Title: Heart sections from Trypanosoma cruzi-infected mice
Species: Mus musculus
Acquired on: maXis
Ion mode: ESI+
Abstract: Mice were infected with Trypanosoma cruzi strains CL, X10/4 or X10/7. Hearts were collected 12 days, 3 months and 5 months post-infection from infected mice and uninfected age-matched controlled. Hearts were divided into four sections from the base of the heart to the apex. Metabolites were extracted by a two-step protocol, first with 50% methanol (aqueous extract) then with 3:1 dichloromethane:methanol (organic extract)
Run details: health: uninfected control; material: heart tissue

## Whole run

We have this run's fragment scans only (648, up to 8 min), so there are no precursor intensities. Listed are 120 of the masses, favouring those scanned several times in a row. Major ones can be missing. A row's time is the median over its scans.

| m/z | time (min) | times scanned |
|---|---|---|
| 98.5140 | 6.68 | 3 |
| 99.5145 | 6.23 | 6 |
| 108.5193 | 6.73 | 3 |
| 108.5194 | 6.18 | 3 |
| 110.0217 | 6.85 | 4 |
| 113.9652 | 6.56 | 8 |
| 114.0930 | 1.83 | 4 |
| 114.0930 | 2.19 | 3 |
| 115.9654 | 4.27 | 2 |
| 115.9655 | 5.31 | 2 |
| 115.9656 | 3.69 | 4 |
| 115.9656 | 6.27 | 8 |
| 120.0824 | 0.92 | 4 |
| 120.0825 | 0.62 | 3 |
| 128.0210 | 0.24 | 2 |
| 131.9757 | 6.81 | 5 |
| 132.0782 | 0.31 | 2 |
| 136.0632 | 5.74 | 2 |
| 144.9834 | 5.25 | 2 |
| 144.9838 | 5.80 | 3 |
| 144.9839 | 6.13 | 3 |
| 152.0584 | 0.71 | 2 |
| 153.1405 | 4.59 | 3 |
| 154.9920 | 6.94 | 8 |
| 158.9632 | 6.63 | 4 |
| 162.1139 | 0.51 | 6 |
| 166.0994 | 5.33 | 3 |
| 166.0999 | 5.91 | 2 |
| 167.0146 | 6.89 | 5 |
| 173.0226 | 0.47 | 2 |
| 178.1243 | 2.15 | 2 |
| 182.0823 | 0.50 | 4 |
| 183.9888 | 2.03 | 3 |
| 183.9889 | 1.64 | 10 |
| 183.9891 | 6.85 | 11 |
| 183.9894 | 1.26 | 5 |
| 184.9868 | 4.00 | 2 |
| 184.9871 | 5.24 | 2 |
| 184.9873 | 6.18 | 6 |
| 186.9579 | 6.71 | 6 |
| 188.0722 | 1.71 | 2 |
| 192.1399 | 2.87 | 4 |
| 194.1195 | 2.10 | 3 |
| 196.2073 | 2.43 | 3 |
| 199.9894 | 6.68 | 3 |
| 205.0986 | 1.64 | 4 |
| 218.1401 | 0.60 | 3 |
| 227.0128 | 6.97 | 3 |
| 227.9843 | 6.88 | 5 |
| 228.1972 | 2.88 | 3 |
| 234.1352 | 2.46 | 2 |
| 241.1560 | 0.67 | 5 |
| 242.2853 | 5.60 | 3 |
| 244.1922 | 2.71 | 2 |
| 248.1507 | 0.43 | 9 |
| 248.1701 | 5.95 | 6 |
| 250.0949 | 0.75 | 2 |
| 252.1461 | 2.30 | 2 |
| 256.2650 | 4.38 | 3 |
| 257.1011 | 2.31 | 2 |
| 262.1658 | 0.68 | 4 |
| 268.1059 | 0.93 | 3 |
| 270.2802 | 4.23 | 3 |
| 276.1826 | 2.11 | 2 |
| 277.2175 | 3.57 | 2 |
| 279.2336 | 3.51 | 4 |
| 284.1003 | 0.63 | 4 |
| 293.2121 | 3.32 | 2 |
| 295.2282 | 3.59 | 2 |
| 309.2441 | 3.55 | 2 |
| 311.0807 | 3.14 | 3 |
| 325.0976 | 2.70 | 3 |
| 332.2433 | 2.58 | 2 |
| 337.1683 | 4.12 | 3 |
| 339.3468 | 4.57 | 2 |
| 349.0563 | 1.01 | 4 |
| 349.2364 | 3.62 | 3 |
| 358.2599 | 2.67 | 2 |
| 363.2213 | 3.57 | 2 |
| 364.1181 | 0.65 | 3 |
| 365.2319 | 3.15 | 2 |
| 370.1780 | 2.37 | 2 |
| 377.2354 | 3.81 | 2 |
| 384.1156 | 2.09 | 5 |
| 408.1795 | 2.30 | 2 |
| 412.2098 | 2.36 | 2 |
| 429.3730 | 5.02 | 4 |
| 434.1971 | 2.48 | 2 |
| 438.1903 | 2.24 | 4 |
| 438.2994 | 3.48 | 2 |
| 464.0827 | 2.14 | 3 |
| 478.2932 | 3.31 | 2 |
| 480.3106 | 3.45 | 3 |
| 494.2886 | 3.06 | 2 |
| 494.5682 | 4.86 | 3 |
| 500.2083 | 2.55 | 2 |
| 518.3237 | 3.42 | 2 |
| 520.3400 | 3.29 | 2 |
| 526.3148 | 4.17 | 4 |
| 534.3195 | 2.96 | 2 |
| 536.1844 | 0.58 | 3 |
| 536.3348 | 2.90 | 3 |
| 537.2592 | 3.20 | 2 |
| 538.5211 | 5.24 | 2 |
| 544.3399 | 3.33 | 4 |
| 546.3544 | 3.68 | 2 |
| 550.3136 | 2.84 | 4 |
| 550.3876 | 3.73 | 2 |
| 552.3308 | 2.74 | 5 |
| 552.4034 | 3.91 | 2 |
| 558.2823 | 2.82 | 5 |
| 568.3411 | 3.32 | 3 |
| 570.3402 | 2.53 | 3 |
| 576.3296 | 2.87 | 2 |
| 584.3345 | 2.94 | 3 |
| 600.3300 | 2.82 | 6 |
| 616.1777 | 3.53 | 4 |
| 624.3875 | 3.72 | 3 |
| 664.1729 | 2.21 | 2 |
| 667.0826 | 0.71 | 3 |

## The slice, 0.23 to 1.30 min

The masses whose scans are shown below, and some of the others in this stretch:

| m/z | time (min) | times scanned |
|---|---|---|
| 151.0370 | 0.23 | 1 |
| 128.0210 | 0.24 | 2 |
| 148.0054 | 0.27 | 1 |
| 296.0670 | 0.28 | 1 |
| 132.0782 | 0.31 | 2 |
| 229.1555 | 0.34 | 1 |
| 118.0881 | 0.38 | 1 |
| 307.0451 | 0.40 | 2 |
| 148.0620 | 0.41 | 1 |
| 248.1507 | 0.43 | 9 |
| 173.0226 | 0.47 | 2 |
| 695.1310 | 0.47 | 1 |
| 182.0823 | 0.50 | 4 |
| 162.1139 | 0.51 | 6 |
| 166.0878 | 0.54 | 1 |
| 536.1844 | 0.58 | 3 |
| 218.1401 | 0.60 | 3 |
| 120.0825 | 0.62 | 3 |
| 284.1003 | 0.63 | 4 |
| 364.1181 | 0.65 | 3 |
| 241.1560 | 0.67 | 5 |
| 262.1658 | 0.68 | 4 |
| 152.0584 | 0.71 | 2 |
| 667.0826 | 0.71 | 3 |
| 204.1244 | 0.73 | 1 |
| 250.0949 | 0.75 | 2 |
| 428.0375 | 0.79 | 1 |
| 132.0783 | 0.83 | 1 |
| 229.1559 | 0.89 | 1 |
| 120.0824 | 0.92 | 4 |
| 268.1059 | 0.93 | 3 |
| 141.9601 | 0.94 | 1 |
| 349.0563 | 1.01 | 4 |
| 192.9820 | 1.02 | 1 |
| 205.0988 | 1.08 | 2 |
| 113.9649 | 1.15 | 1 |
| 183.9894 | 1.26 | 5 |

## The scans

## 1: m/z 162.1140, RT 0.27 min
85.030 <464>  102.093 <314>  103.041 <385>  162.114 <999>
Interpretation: Ion formula C7H16NO3+; adduct and structure open. Confidence 1.00. Likely class: Organonitrogen compounds.
Peaks: 85.030: C4H5O2+; 102.093: C5H12NO+ (loss of C2H4O2); 103.041: C4H7O3+ (loss of C3H9N); 162.114: C7H16NO3+ precursor

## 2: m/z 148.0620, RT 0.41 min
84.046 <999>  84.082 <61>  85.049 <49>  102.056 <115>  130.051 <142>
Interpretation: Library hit: glutamic acid; C5H9NO4; [M+H]+; NC(CCC(=O)O)C(=O)O. Class: Organic acids and derivatives / Carboxylic acids and derivatives.
Peaks: 84.046: C4H6NO+ (loss of CH2O2 + H2O); 102.056: C4H8NO2+ (loss of CH2O2); 130.051: C5H8NO3+ (loss of H2O)

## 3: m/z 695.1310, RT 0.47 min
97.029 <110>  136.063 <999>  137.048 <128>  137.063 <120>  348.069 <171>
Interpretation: Ion formula C20H29N10O14P2+; adduct and structure open. Confidence 0.99. Likely class: Purine nucleotides.
Peaks: 97.029: C5H5O2+

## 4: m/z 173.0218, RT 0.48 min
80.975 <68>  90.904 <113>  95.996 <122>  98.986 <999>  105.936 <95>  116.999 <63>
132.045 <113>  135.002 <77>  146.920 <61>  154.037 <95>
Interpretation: C3H10O6P+; most likely C3H9O6P as [M+H]+. No structure assigned. Confidence 0.99.
Peaks: 80.975: H2O3P+ (loss of C3H8O3); 98.986: H4O4P+ (loss of C3H6O2)
Candidates for C3H9O6P [M+H]+, with the chance of each: Glycerol 3-phosphate, O=P(O)(O)OCC(O)CO: 32%; Glycerol 2-phosphate, O=P(O)(O)OC(CO)CO: 6%; not listed: 62%

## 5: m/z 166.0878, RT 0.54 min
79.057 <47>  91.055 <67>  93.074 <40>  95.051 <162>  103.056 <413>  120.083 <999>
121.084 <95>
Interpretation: Phenylalanine, C9H11NO2, [M+H]+, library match (level 2). SMILES NC(Cc1ccccc1)C(=O)O.
Peaks: 91.055: C7H7+ benzyl/tropylium; 95.051: C6H7O+ (loss of C3H5NO); 103.056: C8H7+ (loss of CH5NO2); 120.083: C8H10N+ phenylalanine immonium

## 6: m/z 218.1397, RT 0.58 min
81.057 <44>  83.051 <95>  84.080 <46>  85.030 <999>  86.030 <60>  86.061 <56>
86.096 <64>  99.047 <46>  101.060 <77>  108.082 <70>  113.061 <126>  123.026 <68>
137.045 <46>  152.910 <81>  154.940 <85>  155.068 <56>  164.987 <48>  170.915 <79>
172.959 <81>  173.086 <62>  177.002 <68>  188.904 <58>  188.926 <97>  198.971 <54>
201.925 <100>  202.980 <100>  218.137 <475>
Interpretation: Ion formula C10H20NO4+; adduct and structure open. Confidence 1.00.
Peaks: 85.030: C4H5O2+ (loss of C6H15NO2); 86.061: C4H8NO+ (loss of C6H12O3); 101.060: C5H9O2+ (loss of C5H11NO2); 108.082: C7H10N+; 113.061: C6H9O2+ (loss of C4H11NO2)

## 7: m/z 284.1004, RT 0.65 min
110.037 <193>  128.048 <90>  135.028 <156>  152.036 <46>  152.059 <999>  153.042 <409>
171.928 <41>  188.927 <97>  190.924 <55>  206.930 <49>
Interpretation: C10H14N5O5+; most likely C10H13N5O5 as [M+H]+. No structure assigned. Confidence 0.94. Likely class: Purine nucleosides.
Peaks: 110.037: C4H4N3O+ (loss of C6H10N2O4); 152.036: C7H6NO3+ (loss of C3H8N4O2); 152.059: C5H6N5O+ (loss of C5H8O4); 153.042: C5H5N4O2+ (loss of C5H9NO3)
Candidates for C10H13N5O5 [M+H]+, with the chance of each: Guanosine, Nc1nc2c(ncn2C2OC(CO)C(O)C2O)c(=O)[nH]1: 41%; not listed: 59%

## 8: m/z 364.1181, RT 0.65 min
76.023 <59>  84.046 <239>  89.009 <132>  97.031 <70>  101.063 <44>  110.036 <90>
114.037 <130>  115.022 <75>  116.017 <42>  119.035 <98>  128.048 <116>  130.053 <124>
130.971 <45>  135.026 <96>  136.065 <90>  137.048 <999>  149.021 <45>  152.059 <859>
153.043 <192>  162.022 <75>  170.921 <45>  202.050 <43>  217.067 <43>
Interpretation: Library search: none. Tentative formulas, best first: C13H22N3O7S+ 0.11. Low-mass fragments fit 97.031 C5H5O2+, 84.046 C4H6NO+.

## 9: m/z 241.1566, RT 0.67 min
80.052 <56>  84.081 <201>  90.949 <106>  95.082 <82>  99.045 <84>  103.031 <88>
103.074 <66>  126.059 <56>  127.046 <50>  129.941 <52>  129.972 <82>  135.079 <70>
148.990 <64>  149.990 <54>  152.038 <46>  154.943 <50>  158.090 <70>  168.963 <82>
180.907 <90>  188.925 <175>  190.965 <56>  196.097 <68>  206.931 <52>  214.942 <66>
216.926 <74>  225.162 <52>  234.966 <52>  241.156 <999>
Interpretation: Best ion formula, uncertain: C12H21N2O3+. This scan alone may not settle the call.

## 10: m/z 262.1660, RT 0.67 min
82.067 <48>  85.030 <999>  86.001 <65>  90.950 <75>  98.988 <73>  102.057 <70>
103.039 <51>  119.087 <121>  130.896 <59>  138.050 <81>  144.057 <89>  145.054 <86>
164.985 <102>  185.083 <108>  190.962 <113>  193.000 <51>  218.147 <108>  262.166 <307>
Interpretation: Best ion formula, uncertain: C12H24NO5+. This scan alone may not settle the call. Confidence 0.87.
Peaks: 82.067: C5H8N+ (loss of C7H16O5); 85.030: C4H5O2+ (loss of C8H19NO3); 102.057: C4H8NO2+ (loss of C8H16O3); 103.039: C4H7O3+ (loss of C8H17NO2); 119.087: C9H11+; 185.083: C9H13O4+; 262.166: C12H24NO5+ precursor

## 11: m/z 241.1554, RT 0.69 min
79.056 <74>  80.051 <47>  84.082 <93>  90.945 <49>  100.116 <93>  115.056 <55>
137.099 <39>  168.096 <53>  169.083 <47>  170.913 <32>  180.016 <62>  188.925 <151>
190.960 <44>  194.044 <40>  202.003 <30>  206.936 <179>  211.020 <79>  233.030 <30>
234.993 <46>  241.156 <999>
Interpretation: Best ion formula, uncertain: C12H21N2O3+. This scan alone may not settle the call.

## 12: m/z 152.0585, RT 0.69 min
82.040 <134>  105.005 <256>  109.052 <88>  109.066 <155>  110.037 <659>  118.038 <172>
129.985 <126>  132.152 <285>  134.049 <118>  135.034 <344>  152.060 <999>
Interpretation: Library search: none. Formula: undetermined. Precursor loses NH3 to 135.034, H2O to 134.049. Low-mass fragments fit 82.040 C3H4N3+.

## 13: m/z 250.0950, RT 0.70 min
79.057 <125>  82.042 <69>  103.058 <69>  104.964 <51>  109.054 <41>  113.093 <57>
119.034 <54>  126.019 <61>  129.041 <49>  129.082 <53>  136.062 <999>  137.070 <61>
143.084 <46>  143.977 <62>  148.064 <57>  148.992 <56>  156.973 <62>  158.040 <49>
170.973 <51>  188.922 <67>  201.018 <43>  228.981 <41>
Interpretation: C10H12N5O3+; most likely C10H11N5O3 as [M+H]+. No structure assigned. This scan alone may not settle the call. Confidence 0.85.
Peaks: 82.042: C3H4N3+ (loss of C7H8N2O3); 136.062: C5H6N5+ (loss of C5H6O3); 148.064: C6H6N5+ (loss of C4H6O3)

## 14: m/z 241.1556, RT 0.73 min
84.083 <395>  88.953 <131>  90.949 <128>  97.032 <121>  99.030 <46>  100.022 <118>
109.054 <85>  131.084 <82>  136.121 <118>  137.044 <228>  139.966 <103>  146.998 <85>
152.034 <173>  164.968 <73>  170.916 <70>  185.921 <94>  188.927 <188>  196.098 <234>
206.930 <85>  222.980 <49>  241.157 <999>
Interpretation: Best ion formula, uncertain: C12H21N2O3+. This scan alone may not settle the call.

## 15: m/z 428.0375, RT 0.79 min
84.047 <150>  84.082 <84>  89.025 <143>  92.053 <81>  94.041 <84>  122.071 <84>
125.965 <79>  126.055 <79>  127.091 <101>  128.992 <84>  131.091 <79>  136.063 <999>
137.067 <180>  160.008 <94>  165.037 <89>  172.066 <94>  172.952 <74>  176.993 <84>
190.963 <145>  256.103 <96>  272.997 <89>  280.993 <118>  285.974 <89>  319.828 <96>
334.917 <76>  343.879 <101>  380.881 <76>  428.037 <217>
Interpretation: [M+H]+ of C10H15N5O10P2: Adenosine 3',5'-diphosphate, Nc1ncnc2c1ncn2C1OC(COP(=O)(O)O)C(OP(=O)(O)O)C1O, or an isomer much like it. Confidence 0.93. Likely class: Purine nucleotides.
Peaks: 84.047: C4H6NO+; 84.082: C5H10N+; 89.025: C3H5O3+; 94.041: C4H4N3+; 428.037: C10H16N5O10P2+ precursor

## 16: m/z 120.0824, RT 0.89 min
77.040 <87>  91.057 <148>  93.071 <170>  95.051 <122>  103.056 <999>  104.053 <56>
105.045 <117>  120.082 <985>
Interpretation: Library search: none. Formula: undetermined. Precursor loses NH3 to 103.056. Low-mass fragments fit 103.056 C8H7+, 93.071 C7H9+, 77.040 C6H5+.

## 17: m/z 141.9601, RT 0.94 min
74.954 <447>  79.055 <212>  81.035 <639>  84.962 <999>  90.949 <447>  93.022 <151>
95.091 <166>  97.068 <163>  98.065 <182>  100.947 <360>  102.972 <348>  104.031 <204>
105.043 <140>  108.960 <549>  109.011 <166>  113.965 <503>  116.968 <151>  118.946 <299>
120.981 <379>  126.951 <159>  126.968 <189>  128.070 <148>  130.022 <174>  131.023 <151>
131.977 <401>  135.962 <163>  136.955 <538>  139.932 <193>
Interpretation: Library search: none. Formula: undetermined.

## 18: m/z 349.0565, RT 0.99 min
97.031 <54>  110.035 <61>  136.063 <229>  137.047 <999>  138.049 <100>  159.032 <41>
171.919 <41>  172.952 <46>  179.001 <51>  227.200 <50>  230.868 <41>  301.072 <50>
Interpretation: Tentatively Inosine-5'-monophosphate, O=c1nc[nH]c2c1ncn2C1OC(COP(=O)(O)O)C(O)C1O (C10H13N4O8P, [M+H]+). Confidence 0.62. Likely class: Purine nucleotides.
Peaks: 136.063: C4H10NO4+
Candidates for C10H13N4O8P [M+H]+, with the chance of each: Inosine-5'-monophosphate, O=c1nc[nH]c2c1ncn2C1OC(COP(=O)(O)O)C(O)C1O: 62%; not listed: 38%

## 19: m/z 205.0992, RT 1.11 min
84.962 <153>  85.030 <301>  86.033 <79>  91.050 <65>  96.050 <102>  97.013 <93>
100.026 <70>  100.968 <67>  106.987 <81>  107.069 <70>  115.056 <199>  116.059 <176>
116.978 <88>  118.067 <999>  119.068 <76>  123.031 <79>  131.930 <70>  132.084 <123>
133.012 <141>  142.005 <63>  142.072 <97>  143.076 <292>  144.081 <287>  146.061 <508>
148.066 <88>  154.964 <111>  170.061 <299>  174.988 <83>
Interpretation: C11H13N2O2+; most likely C11H12N2O2 as [M+H]+. No structure assigned. This scan alone may not settle the call. Confidence 0.77.
Peaks: 85.030: C4H5O2+ (loss of C7H8N2); 91.050: C2H7N2O2+ (loss of C9H6); 115.056: C9H7+ (loss of C2H6N2O2); 118.067: C8H8N+ (loss of C3H5NO2); 146.061: C9H8NO+ (loss of C2H5NO); 170.061: C11H8NO+ (loss of H2O + NH3)
Candidates for C11H12N2O2 [M+H]+, with the chance of each: Tryptophan, NC(Cc1c[nH]c2ccccc12)C(=O)O: 45%; not listed: 55%

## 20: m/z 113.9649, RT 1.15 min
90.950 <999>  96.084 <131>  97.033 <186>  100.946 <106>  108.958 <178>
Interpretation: Likely iron adduct ion: FeC2H4NO+. Confidence 0.96.

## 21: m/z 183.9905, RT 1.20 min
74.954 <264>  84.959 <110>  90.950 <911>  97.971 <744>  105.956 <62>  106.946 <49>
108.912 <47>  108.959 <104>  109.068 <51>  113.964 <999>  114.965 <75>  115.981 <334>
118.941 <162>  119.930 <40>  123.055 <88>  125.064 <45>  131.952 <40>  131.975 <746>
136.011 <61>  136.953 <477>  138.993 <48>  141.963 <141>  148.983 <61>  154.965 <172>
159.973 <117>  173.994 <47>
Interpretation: Likely inorganic or metal-containing ion. Confidence 0.80.

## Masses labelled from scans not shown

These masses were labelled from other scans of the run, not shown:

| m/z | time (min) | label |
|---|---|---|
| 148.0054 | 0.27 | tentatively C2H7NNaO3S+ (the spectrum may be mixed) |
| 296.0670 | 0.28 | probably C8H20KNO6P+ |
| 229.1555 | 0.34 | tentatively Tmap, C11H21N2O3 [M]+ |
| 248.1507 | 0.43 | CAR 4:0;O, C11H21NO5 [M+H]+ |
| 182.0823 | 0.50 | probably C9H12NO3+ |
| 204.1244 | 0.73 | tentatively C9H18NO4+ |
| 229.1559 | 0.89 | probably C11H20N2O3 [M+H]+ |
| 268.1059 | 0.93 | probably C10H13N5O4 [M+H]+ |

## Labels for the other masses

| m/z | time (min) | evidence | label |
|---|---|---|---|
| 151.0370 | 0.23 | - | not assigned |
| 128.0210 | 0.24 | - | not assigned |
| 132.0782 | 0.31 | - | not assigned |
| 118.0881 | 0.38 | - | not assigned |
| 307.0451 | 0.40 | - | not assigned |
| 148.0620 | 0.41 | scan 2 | putatively glutamic acid, C5H9NO4 [M+H]+ |
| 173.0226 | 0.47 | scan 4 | probably C3H9O6P [M+H]+ |
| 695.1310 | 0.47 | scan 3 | C20H29N10O14P2+ |
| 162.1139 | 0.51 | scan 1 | C7H16NO3+ |
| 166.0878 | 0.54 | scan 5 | putatively Phenylalanine, C9H11NO2 [M+H]+ |
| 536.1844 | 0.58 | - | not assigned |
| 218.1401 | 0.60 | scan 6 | C10H20NO4+ |
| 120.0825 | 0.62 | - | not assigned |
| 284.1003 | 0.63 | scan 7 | probably C10H13N5O5 [M+H]+ |
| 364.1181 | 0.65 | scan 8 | not assigned |
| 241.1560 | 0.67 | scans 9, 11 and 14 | tentatively C12H21N2O3+ |
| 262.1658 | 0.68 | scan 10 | tentatively C12H24NO5+ |
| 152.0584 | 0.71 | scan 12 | not assigned |
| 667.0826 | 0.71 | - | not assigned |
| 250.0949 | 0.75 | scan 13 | probably C10H11N5O3 [M+H]+ |
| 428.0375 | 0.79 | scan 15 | Adenosine 3',5'-diphosphate or an isomer, C10H15N5O10P2 [M+H]+ |
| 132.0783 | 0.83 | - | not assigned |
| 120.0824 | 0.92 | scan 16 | not assigned |
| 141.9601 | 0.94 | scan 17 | not assigned |
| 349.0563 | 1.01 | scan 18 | tentatively Inosine-5'-monophosphate, C10H13N4O8P [M+H]+ |
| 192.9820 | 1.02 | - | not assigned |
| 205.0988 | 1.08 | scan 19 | probably C11H12N2O2 [M+H]+ |
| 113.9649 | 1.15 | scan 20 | probably an iron adduct ion |
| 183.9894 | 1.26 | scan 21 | probably an inorganic or metal-containing ion |